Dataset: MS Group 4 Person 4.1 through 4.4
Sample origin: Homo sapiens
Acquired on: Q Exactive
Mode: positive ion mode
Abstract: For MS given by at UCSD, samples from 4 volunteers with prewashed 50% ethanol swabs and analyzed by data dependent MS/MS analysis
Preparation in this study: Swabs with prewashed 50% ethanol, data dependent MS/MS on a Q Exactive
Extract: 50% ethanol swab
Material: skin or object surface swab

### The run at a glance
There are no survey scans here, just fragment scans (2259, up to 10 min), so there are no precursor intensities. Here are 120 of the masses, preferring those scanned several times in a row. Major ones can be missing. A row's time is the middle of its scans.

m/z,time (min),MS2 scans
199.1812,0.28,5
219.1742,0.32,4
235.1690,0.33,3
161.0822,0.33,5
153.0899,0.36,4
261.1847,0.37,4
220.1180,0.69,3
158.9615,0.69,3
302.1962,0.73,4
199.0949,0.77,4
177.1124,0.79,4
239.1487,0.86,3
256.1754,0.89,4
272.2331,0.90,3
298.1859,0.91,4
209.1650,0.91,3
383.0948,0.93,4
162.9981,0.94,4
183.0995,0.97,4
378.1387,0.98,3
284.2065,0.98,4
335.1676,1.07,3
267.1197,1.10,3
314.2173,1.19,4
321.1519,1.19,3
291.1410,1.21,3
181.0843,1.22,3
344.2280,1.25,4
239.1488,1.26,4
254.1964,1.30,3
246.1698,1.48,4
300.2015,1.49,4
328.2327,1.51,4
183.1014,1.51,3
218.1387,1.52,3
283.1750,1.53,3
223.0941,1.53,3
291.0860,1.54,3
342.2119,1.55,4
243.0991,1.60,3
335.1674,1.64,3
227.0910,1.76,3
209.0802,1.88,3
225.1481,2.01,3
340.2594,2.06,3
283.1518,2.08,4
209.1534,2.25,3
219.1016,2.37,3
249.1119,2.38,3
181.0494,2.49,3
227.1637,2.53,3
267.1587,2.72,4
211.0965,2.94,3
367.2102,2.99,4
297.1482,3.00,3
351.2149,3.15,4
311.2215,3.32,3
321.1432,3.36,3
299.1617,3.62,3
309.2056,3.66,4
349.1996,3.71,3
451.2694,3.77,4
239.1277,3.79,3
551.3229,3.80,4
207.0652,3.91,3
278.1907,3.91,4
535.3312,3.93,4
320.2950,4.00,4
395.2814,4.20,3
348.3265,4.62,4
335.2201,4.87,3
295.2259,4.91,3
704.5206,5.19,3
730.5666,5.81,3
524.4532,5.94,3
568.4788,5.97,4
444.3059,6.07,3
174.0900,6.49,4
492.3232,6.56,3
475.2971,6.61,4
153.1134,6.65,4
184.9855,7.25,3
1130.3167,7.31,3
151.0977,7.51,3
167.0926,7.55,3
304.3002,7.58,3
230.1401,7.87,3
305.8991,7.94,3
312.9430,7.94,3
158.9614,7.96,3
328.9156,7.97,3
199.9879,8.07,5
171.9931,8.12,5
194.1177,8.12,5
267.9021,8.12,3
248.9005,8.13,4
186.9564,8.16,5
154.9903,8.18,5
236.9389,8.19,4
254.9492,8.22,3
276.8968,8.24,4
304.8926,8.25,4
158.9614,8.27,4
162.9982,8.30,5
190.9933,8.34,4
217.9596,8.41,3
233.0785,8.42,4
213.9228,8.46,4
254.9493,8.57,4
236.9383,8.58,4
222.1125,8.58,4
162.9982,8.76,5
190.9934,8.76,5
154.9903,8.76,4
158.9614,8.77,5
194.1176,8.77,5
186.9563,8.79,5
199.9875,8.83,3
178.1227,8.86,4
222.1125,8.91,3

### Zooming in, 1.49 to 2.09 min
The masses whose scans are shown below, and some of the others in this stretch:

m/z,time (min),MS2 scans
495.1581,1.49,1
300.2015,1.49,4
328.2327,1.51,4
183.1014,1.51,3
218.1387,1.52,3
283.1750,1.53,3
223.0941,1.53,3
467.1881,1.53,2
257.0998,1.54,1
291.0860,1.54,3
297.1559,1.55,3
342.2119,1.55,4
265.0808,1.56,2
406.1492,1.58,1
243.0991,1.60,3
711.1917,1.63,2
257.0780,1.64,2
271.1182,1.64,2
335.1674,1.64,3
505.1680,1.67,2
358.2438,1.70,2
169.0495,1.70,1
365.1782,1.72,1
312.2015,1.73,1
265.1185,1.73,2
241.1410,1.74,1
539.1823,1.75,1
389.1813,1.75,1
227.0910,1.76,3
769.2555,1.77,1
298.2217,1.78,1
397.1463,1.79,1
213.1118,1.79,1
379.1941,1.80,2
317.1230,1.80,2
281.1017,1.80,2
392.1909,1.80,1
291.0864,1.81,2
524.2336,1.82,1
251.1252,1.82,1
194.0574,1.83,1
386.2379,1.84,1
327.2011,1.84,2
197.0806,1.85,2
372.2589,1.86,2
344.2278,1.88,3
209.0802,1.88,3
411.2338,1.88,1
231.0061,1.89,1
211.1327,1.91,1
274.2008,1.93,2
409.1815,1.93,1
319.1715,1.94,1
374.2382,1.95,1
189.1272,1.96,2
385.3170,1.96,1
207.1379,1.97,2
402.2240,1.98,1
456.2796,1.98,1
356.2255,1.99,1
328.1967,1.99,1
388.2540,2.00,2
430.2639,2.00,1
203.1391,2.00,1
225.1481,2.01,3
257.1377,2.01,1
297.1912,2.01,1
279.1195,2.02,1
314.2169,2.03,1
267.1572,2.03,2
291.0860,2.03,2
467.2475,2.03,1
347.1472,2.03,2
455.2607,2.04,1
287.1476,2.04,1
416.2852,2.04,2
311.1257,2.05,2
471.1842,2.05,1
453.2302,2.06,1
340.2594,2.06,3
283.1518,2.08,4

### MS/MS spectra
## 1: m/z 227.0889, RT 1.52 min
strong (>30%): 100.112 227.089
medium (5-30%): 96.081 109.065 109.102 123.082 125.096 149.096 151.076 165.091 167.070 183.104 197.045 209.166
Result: The ion is C9H16NaO5+. Another ion of the same compound would help confirm this.

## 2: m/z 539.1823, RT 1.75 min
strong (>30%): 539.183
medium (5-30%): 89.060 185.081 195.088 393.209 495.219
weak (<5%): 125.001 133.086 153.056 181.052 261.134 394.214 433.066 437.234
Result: By mass alone: 89.060 C4H9O2+. Possible markers: 89.060 (polyethylene glycol unit).

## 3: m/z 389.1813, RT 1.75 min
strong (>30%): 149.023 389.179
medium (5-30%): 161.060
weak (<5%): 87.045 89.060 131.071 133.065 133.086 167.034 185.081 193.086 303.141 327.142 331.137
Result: Candidate ion formulas, none certain: C18H29O9+ 0.51; C19H25N4O5+ 0.28. Top candidate: [M+H]+ of C18H28O9. Assuming C18H29O9+: assigned ions: 193.086 C11H13O3+, 185.081 C9H13O4+, 167.034 C8H7O4+, 161.060 C10H9O2+, 149.023 C8H5O3+, 89.060 C4H9O2+, 87.045 C4H7O2+.

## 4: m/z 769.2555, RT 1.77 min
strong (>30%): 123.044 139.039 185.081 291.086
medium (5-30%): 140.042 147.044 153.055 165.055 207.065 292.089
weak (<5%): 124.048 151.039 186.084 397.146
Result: Best ion formula, uncertain: C35H45O19+. Confidence 0.67.
Assigned peaks:
  123.044 = C7H7O2+
  139.039 = C7H7O3+
  147.044 = C9H7O2+
  153.055 = C8H9O3+
  165.055 = C9H9O3+
  185.081 = C9H13O4+
  207.065 = C11H11O4+
  291.086 = C15H15O6+

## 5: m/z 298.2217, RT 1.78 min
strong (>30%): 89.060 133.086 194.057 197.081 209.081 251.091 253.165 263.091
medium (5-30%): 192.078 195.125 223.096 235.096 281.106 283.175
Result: Losses from the precursor: C2H7N to 253.165. By mass alone: 89.060 C4H9O2+. Possible markers: 89.060 (polyethylene glycol unit).

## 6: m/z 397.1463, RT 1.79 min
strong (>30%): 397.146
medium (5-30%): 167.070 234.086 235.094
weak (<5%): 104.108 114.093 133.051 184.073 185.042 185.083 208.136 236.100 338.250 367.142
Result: C17H26NaO9+; most likely C17H26O9 as [M+Na]+. No structure assigned. Confidence 0.76.
Chance of each structure for C17H26O9 [M+Na]+:
  Dihydrosyringin, COc1cc(CCCO)cc(OC)c1OC1OC(CO)C(O)C(O)C1O, p=25%
  something else, p=75%
Assigned peaks:
  167.070 = C9H11O3+
  185.042 = C6H10NaO5+
  234.086 = C11H15NaO4+•
  235.094 = C11H16NaO4+
  397.146 = precursor

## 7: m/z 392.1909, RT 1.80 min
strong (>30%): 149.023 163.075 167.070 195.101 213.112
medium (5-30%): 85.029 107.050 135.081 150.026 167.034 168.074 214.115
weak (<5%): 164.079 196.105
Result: Appears at about the same time as scan 6, and the two masses fit one molecule, C17H26O9, as [M+Na]+ there and [M+NH4]+ here. [M+NH4]+ of C17H26O9; a weak lead is Dihydrosyringin, COc1cc(CCCO)cc(OC)c1OC1OC(CO)C(O)C(O)C1O or something close to it. Confidence 0.62. Class: Organooxygen compounds.
Assigned peaks:
  85.029 = C4H5O2+
  107.050 = C7H7O+
  135.081 = C9H11O+
  149.023 = C8H5O3+
  163.075 = C10H11O2+
  167.034 = C8H7O4+
  167.070 = C9H11O3+
  195.101 = C11H15O3+
  213.112 = C11H17O4+

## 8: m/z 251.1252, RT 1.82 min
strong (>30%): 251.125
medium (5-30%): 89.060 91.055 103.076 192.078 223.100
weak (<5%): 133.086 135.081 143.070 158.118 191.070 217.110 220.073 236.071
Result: Best ion formula, uncertain: C12H20NaO4+.

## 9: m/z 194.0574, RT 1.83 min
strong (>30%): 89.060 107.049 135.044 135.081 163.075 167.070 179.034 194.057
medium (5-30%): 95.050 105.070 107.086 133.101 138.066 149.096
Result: By mass alone: 138.066 C6H8N3O+, 95.050 C6H7O+, 89.060 C4H9O2+. Possible markers: 89.060 (polyethylene glycol unit).

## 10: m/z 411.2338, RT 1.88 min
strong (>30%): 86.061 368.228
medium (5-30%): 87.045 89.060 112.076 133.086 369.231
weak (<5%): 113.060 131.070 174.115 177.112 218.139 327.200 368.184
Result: Candidate ion formulas, none certain: C17H35N2O9+ 0.33. Losses from the precursor: HNCO to 368.228. By mass alone: 112.076 C6H10NO+, 89.060 C4H9O2+, 87.045 C4H7O2+, 86.061 C4H8NO+. Possible markers: 89.060 (polyethylene glycol unit).

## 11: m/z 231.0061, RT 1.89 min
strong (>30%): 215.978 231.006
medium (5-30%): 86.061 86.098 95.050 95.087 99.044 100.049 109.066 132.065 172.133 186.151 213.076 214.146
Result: By mass alone: 99.044 C5H7O2+.

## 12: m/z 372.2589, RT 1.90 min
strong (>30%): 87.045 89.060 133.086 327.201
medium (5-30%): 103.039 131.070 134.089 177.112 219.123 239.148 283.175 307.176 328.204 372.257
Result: C16H38NO8+; most likely C16H34O8 as [M+NH4]+. No structure assigned. Confidence 0.86. Class: Organooxygen compounds.
Assigned peaks:
  87.045 = C4H7O2+
  89.060 = C4H9O2+
  103.039 = C4H7O3+
  131.070 = C6H11O3+
  177.112 = C8H17O4+
  239.148 = C10H23O6+
  283.175 = C12H27O7+ (C4H11NO lost)
  327.201 = C14H31O8+ (C2H7N lost)
  372.257 = precursor

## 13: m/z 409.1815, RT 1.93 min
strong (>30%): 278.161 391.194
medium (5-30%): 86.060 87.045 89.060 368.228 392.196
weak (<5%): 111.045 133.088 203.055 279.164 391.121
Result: The ion is C19H30NaO8+. Another ion of the same compound would help confirm this.

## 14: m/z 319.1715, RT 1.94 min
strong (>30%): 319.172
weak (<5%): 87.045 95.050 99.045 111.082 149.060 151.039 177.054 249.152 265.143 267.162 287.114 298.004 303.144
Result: By mass alone: 99.045 C5H7O2+.

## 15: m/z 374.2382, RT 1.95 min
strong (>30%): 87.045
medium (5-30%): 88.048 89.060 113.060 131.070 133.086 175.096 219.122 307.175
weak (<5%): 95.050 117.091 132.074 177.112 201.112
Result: Best ion formula, uncertain: C15H36NO9+. Confidence 0.66.
Chance of each structure for C15H32O9 [M+NH4]+:
  COC(O)COCCOCCOCCOCCOCCOCCO, p=41%
  something else, p=59%
Assigned peaks:
  87.045 = C4H7O2+
  89.060 = C4H9O2+
  113.060 = C6H9O2+
  131.070 = C6H11O3+
  175.096 = C8H15O4+
  307.175 = C14H27O7+

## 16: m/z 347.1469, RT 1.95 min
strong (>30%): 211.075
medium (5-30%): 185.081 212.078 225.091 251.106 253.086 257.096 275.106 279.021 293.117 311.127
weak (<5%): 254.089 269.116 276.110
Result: [M+H]+ of C19H22O6; a weak lead is Oc1ccc2cc1-c1cc(ccc1O)CC(O)C(O)CC(O)C(O)C2 or something close to it. Confidence 0.51.
Chance of each structure for C19H22O6 [M+H]+:
  Oc1ccc2cc1-c1cc(ccc1O)CC(O)C(O)CC(O)C(O)C2, p=35%
  Oc1ccc2cc1-c1cc(ccc1O)CC(O)C(O)C(O)CC(O)C2, p=11%
  something else, p=54%
Assigned peaks:
  185.081 = C9H13O4+
  211.075 = C14H11O2+
  225.091 = C15H13O2+
  251.106 = C17H15O2+
  253.086 = C16H13O3+
  257.096 = C19H13O+
  269.116 = C17H17O3+ (C2H6O3 lost)
  275.106 = C19H15O2+
  293.117 = C19H17O3+ (3 H2O lost)
  311.127 = C19H19O4+ (2 H2O lost)

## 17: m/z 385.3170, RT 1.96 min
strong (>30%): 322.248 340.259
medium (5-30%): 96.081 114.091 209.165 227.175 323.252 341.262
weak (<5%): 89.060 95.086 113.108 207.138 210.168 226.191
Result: Candidate ion formulas, none certain: C20H41N4O3+ 0.18. Losses from the precursor: C2H7N to 340.259. By mass alone: 114.091 C6H12NO+, 96.081 C6H10N+.

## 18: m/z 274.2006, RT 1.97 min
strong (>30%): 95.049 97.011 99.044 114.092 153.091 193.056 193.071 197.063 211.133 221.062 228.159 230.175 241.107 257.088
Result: Best ion formula, uncertain: C14H28NO4+. Some main peaks are unassigned, so the spectrum may be mixed.

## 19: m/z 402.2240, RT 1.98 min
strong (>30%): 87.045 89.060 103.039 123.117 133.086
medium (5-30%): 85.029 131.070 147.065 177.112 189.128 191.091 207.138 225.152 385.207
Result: Candidate ion formulas, none certain: C18H32N3O7+ 0.08. By mass alone: 131.070 C6H11O3+, 123.117 C9H15+, 103.039 C4H7O3+, 89.060 C4H9O2+, 87.045 C4H7O2+, 85.029 C4H5O2+. Possible markers: 89.060 (polyethylene glycol unit).

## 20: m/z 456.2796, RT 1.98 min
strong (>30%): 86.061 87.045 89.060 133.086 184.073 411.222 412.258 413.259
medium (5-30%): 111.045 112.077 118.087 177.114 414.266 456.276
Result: Losses from the precursor: C2H7N to 411.222. By mass alone: 118.087 C5H12NO2+, 89.060 C4H9O2+, 87.045 C4H7O2+, 86.061 C4H8NO+. Possible markers: 89.060 (polyethylene glycol unit).

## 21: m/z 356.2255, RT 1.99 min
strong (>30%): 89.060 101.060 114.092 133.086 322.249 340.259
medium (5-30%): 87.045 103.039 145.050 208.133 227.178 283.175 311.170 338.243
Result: Best ion formula, uncertain: C15H34NO8+. A better scan would help confirm this. Confidence 0.55.
Assigned peaks:
  87.045 = C4H7O2+
  89.060 = C4H9O2+
  101.060 = C5H9O2+
  103.039 = C4H7O3+
  145.050 = C6H9O4+
  208.133 = C12H18NO2+
  283.175 = C12H27O7+ (C3H7NO lost)
  311.170 = C13H27O8+ (C2H7N lost)

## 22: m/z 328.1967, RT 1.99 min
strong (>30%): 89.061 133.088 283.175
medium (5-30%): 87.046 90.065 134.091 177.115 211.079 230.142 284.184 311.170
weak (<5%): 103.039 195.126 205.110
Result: Best ion formula, uncertain: C13H30NO8+. Another ion of the same compound would help confirm this.

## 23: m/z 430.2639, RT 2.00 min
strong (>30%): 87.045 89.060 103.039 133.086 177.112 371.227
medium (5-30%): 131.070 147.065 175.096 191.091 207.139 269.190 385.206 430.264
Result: C18H40NO10+; most likely C18H36O10 as [M+NH4]+. No structure assigned. Confidence 0.81.
Assigned peaks:
  87.045 = C4H7O2+
  89.060 = C4H9O2+
  103.039 = C4H7O3+
  131.070 = C6H11O3+
  147.065 = C6H11O4+
  175.096 = C8H15O4+
  177.112 = C8H17O4+
  191.091 = C8H15O5+
  207.139 = C13H19O2+
  371.227 = C16H35O9+ (C2H5NO lost)
  385.206 = C16H33O10+ (C2H7N lost)
  430.264 = precursor

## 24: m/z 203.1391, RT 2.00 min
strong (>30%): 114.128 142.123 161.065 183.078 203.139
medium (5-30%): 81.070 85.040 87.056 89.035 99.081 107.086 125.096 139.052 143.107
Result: The ion is C9H19N2O3+. Confidence 0.99.
Assigned peaks:
  81.070 = C6H9+
  85.040 = C3H5N2O+
  87.056 = C3H7N2O+
  89.035 = C2H5N2O2+
  99.081 = C6H11O+
  107.086 = C8H11+
  114.128 = C7H16N+ (C2H3NO3 lost)
  125.096 = C8H13O+ (CH6N2O2 lost)
  142.123 = C8H16NO+ (CH3NO2 lost)
  143.107 = C8H15O2+ (CH4N2O lost)
  203.139 = precursor

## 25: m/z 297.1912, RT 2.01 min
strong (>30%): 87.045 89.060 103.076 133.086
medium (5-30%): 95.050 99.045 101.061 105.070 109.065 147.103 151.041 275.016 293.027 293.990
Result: [M+H]+ of C13H28O7; best candidate, uncertain: hexaethylene glycol monomethyl ether, COCCOCCOCCOCCOCCOCCO. Confidence 0.59.
Chance of each structure for C13H28O7 [M+H]+:
  hexaethylene glycol monomethyl ether, COCCOCCOCCOCCOCCOCCO, p=59%
  something else, p=41%
Assigned peaks:
  87.045 = C4H7O2+
  89.060 = C4H9O2+
  95.050 = C6H7O+
  99.045 = C5H7O2+
  103.076 = C5H11O2+
  105.070 = C8H9+
  109.065 = C7H9O+

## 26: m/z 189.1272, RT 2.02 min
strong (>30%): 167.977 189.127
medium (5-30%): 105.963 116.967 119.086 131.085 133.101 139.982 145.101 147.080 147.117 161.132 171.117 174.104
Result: The ion is C13H17O+. Confidence 1.00.
Assigned peaks:
  119.086 = C9H11+ (C4H6O lost)
  131.085 = C10H11+ (C3H6O lost)
  145.101 = C11H13+ (C2H4O lost)
  147.080 = C10H11O+ (C3H6 lost)
  147.117 = C11H15+ (C2H2O lost)
  161.132 = C12H17+ (CO lost)
  171.117 = C13H15+ (H2O lost)
  174.104 = C12H14O+•
  189.127 = precursor

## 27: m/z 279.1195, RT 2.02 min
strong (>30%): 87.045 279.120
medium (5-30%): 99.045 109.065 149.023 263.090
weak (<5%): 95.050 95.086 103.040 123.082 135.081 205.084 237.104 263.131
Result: Best ion formula, uncertain: C13H20NaO5+. Another ion of the same compound would help confirm this. Confidence 0.80.
Assigned peaks:
  87.045 = C4H7O2+
  95.050 = C6H7O+
  95.086 = C7H11+
  99.045 = C5H7O2+
  109.065 = C7H9O+
  135.081 = C9H11O+
  149.023 = C8H5O3+
  205.084 = C10H14NaO3+ (C3H6O2 lost)
  263.090 = C12H16NaO5+ (CH4 lost)
  279.120 = precursor

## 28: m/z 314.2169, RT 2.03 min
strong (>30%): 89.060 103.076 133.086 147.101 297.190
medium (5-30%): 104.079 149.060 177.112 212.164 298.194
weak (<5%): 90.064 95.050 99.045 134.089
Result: Appears at about the same time as scan 25, and together they fit one molecule, C13H28O7, as [M+H]+ there and [M+NH4]+ here. [M+NH4]+ of C13H28O7, probably hexaethylene glycol monomethyl ether, COCCOCCOCCOCCOCCOCCO. Confidence 0.71.
Chance of each structure for C13H28O7 [M+NH4]+:
  hexaethylene glycol monomethyl ether, COCCOCCOCCOCCOCCOCCO, p=71%
  something else, p=29%
Assigned peaks:
  89.060 = C4H9O2+
  99.045 = C5H7O2+
  103.076 = C5H11O2+ (*CCOCCOC)
  147.101 = C7H15O3+ (*CCOCCOCCOC)
  149.060 = C9H9O2+
  212.164 = C12H22NO2+
  297.190 = C13H29O7+ (NH3 lost)

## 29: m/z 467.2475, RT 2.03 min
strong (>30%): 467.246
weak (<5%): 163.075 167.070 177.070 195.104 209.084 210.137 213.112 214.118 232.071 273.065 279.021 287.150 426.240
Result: C19H40NaO11+; most likely C19H40O11 as [M+Na]+. No structure assigned. Another ion of the same compound would help confirm this. Confidence 0.89.
Assigned peaks:
  163.075 = C10H11O2+
  167.070 = C9H11O3+
  177.070 = C14H9+
  213.112 = C11H17O4+
  467.246 = precursor

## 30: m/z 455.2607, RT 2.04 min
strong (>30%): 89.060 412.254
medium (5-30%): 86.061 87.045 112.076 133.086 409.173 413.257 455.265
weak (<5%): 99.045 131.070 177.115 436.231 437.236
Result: By mass alone: 112.076 C6H10NO+, 89.060 C4H9O2+, 87.045 C4H7O2+, 86.061 C4H8NO+. Possible markers: 89.060 (polyethylene glycol unit).

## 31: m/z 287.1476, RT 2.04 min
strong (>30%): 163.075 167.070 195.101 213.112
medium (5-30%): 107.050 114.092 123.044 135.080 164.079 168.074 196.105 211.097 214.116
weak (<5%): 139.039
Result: C14H23O6+; most likely C14H22O6 as [M+H]+. No structure assigned. Confidence 0.88.
Chance of each structure for C14H22O6 [M+H]+:
  COc1cc(CCCO)cc(OC)c1OC(CO)CO, p=14%
  something else, p=86%
Assigned peaks:
  107.050 = C7H7O+
  123.044 = C7H7O2+
  135.080 = C9H11O+
  139.039 = C7H7O3+
  167.070 = C9H11O3+
  195.101 = C11H15O3+ (C3H8O3 lost)
  211.097 = C11H15O4+ (C3H8O2 lost)
  213.112 = C11H17O4+ (C3H6O2 lost)

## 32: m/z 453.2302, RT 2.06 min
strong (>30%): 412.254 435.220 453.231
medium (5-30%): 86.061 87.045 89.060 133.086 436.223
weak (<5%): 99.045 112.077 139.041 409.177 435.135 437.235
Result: Losses from the precursor: H2O to 435.220. By mass alone: 89.060 C4H9O2+, 87.045 C4H7O2+, 86.061 C4H8NO+. Possible markers: 89.060 (polyethylene glycol unit).

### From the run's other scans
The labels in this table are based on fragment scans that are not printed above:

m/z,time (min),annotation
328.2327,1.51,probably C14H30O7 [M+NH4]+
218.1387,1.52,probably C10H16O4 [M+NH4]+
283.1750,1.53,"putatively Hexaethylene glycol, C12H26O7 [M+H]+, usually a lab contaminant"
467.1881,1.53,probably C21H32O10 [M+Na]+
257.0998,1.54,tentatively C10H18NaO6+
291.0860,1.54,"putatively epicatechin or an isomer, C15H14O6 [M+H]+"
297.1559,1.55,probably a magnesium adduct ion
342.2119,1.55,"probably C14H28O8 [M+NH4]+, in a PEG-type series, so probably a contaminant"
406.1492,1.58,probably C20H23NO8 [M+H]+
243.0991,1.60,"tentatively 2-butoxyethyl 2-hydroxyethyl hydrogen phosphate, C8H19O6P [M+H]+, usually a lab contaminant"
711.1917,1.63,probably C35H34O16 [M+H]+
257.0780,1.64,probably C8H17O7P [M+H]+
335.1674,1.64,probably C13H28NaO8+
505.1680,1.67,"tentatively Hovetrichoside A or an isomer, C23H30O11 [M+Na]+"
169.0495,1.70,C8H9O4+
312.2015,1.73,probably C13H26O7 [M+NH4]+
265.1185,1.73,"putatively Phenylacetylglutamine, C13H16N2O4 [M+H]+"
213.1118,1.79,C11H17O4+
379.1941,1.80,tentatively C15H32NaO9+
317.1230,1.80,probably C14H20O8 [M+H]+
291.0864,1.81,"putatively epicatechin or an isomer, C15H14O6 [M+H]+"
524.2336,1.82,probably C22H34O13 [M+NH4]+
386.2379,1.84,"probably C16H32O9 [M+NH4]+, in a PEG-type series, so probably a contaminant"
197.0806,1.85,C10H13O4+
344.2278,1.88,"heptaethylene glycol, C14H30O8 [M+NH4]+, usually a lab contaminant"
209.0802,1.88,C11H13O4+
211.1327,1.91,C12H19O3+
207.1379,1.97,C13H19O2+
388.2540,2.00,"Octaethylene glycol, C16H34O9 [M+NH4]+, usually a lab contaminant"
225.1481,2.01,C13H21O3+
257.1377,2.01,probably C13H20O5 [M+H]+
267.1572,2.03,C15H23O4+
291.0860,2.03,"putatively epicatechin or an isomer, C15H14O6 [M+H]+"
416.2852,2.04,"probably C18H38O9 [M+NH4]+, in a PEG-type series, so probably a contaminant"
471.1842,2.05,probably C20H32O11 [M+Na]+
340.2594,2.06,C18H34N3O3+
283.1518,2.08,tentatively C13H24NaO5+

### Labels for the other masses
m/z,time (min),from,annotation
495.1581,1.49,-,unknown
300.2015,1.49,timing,"probably [M+NH4]+ of the molecule that gives 283.1750 (putatively Hexaethylene glycol), usually a lab contaminant"
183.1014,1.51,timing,probably [M+H-H2O]+ of the molecule that gives 218.1387 (C10H16O4)
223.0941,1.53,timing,probably [M+Na]+ of the molecule that gives 218.1387 (C10H16O4)
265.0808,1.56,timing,"probably [M+Na]+ of the molecule that gives 243.0991 (C8H19O6P), usually a lab contaminant"
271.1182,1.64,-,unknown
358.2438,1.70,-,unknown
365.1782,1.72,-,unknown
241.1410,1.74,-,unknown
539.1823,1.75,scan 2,unknown
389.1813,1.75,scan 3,unknown
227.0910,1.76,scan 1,probably C9H16NaO5+
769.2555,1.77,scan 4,tentatively C35H45O19+
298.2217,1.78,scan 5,unknown
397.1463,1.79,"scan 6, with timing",probably [M+Na]+ of the molecule that gives 392.1909 (tentatively Dihydrosyringin or an isomer)
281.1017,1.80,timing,probably [M+H-2H2O]+ of the molecule that gives 317.1230 (C14H20O8)
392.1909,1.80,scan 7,"tentatively Dihydrosyringin or an isomer, C17H26O9 [M+NH4]+"
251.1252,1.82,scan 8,tentatively C12H20NaO4+
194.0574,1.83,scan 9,unknown
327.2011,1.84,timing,"probably [M+H]+ of the molecule that gives 344.2278 (heptaethylene glycol), usually a lab contaminant"
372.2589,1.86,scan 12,"probably C16H34O8 [M+NH4]+, in a PEG-type series, so probably a contaminant"
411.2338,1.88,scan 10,unknown
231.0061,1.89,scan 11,unknown
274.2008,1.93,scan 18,tentatively C14H28NO4+ (the spectrum may be mixed)
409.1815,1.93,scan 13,probably C19H30NaO8+
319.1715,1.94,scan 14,unknown
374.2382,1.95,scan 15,tentatively C15H36NO9+
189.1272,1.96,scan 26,C13H17O+
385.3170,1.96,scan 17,unknown
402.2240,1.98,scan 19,unknown
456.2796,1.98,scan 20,unknown
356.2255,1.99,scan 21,tentatively C15H34NO8+
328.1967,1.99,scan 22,tentatively C13H30NO8+
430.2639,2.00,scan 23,"probably C18H36O10 [M+NH4]+, in a PEG-type series, so probably a contaminant"
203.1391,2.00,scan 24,C9H19N2O3+
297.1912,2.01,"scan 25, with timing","probably [M+H]+ of the molecule that gives 314.2169 (likely hexaethylene glycol monomethyl ether), usually a lab contaminant"
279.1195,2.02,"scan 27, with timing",probably [M+Na]+ of the molecule that gives 257.1377 (C13H20O5)
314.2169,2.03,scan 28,"likely hexaethylene glycol monomethyl ether, C13H28O7 [M+NH4]+, usually a lab contaminant"
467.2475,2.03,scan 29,probably C19H40O11 [M+Na]+
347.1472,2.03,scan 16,"tentatively Oc1ccc2cc1-c1cc(ccc1O)CC(O)C(O)CC(O)C(O)C2 or an isomer, C19H22O6 [M+H]+"
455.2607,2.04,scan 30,unknown
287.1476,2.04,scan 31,probably C14H22O6 [M+H]+
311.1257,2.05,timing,probably [M+H-2H2O]+ of the molecule that gives 347.1472 (tentatively Oc1ccc2cc1-c1cc(ccc1O)CC(O)C(O)CC(O)C(O)C2 or an isomer)
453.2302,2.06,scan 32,unknown

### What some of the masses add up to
- At 1.52 min, 3 masses probably come from one molecule, C10H16O4: 218.1387 [M+NH4]+, 223.0941 [M+Na]+ and 183.1014 [M+H-H2O]+.
- At 1.53 min, 2 masses probably come from one molecule, putatively Hexaethylene glycol (C12H26O7), usually a lab contaminant: 283.1750 [M+H]+ and 300.2015 [M+NH4]+.
- At 1.60 min, 2 masses probably come from one molecule, tentatively 2-butoxyethyl 2-hydroxyethyl hydrogen phosphate (C8H19O6P), usually a lab contaminant: 243.0991 [M+H]+ and 265.0808 [M+Na]+.
- At 1.80 min, 2 masses probably come from one molecule, C14H20O8: 317.1230 [M+H]+ and 281.1017 [M+H-2H2O]+.
- At 1.80 min, 2 masses probably come from one molecule, tentatively Dihydrosyringin or an isomer (C17H26O9): 392.1909 [M+NH4]+ and 397.1463 [M+Na]+.
- At 1.88 min, 2 masses probably come from one molecule, heptaethylene glycol (C14H30O8), usually a lab contaminant: 344.2278 [M+NH4]+ and 327.2011 [M+H]+.
- At 2.01 min, 2 masses probably come from one molecule, C13H20O5: 257.1377 [M+H]+ and 279.1195 [M+Na]+.
- At 2.03 min, 2 masses probably come from one molecule, likely hexaethylene glycol monomethyl ether (C13H28O7), usually a lab contaminant: 314.2169 [M+NH4]+ and 297.1912 [M+H]+.
- At 2.03 min, 2 masses probably come from one molecule, tentatively Oc1ccc2cc1-c1cc(ccc1O)CC(O)C(O)CC(O)C(O)C2 or an isomer (C19H22O6): 347.1472 [M+H]+ and 311.1257 [M+H-2H2O]+.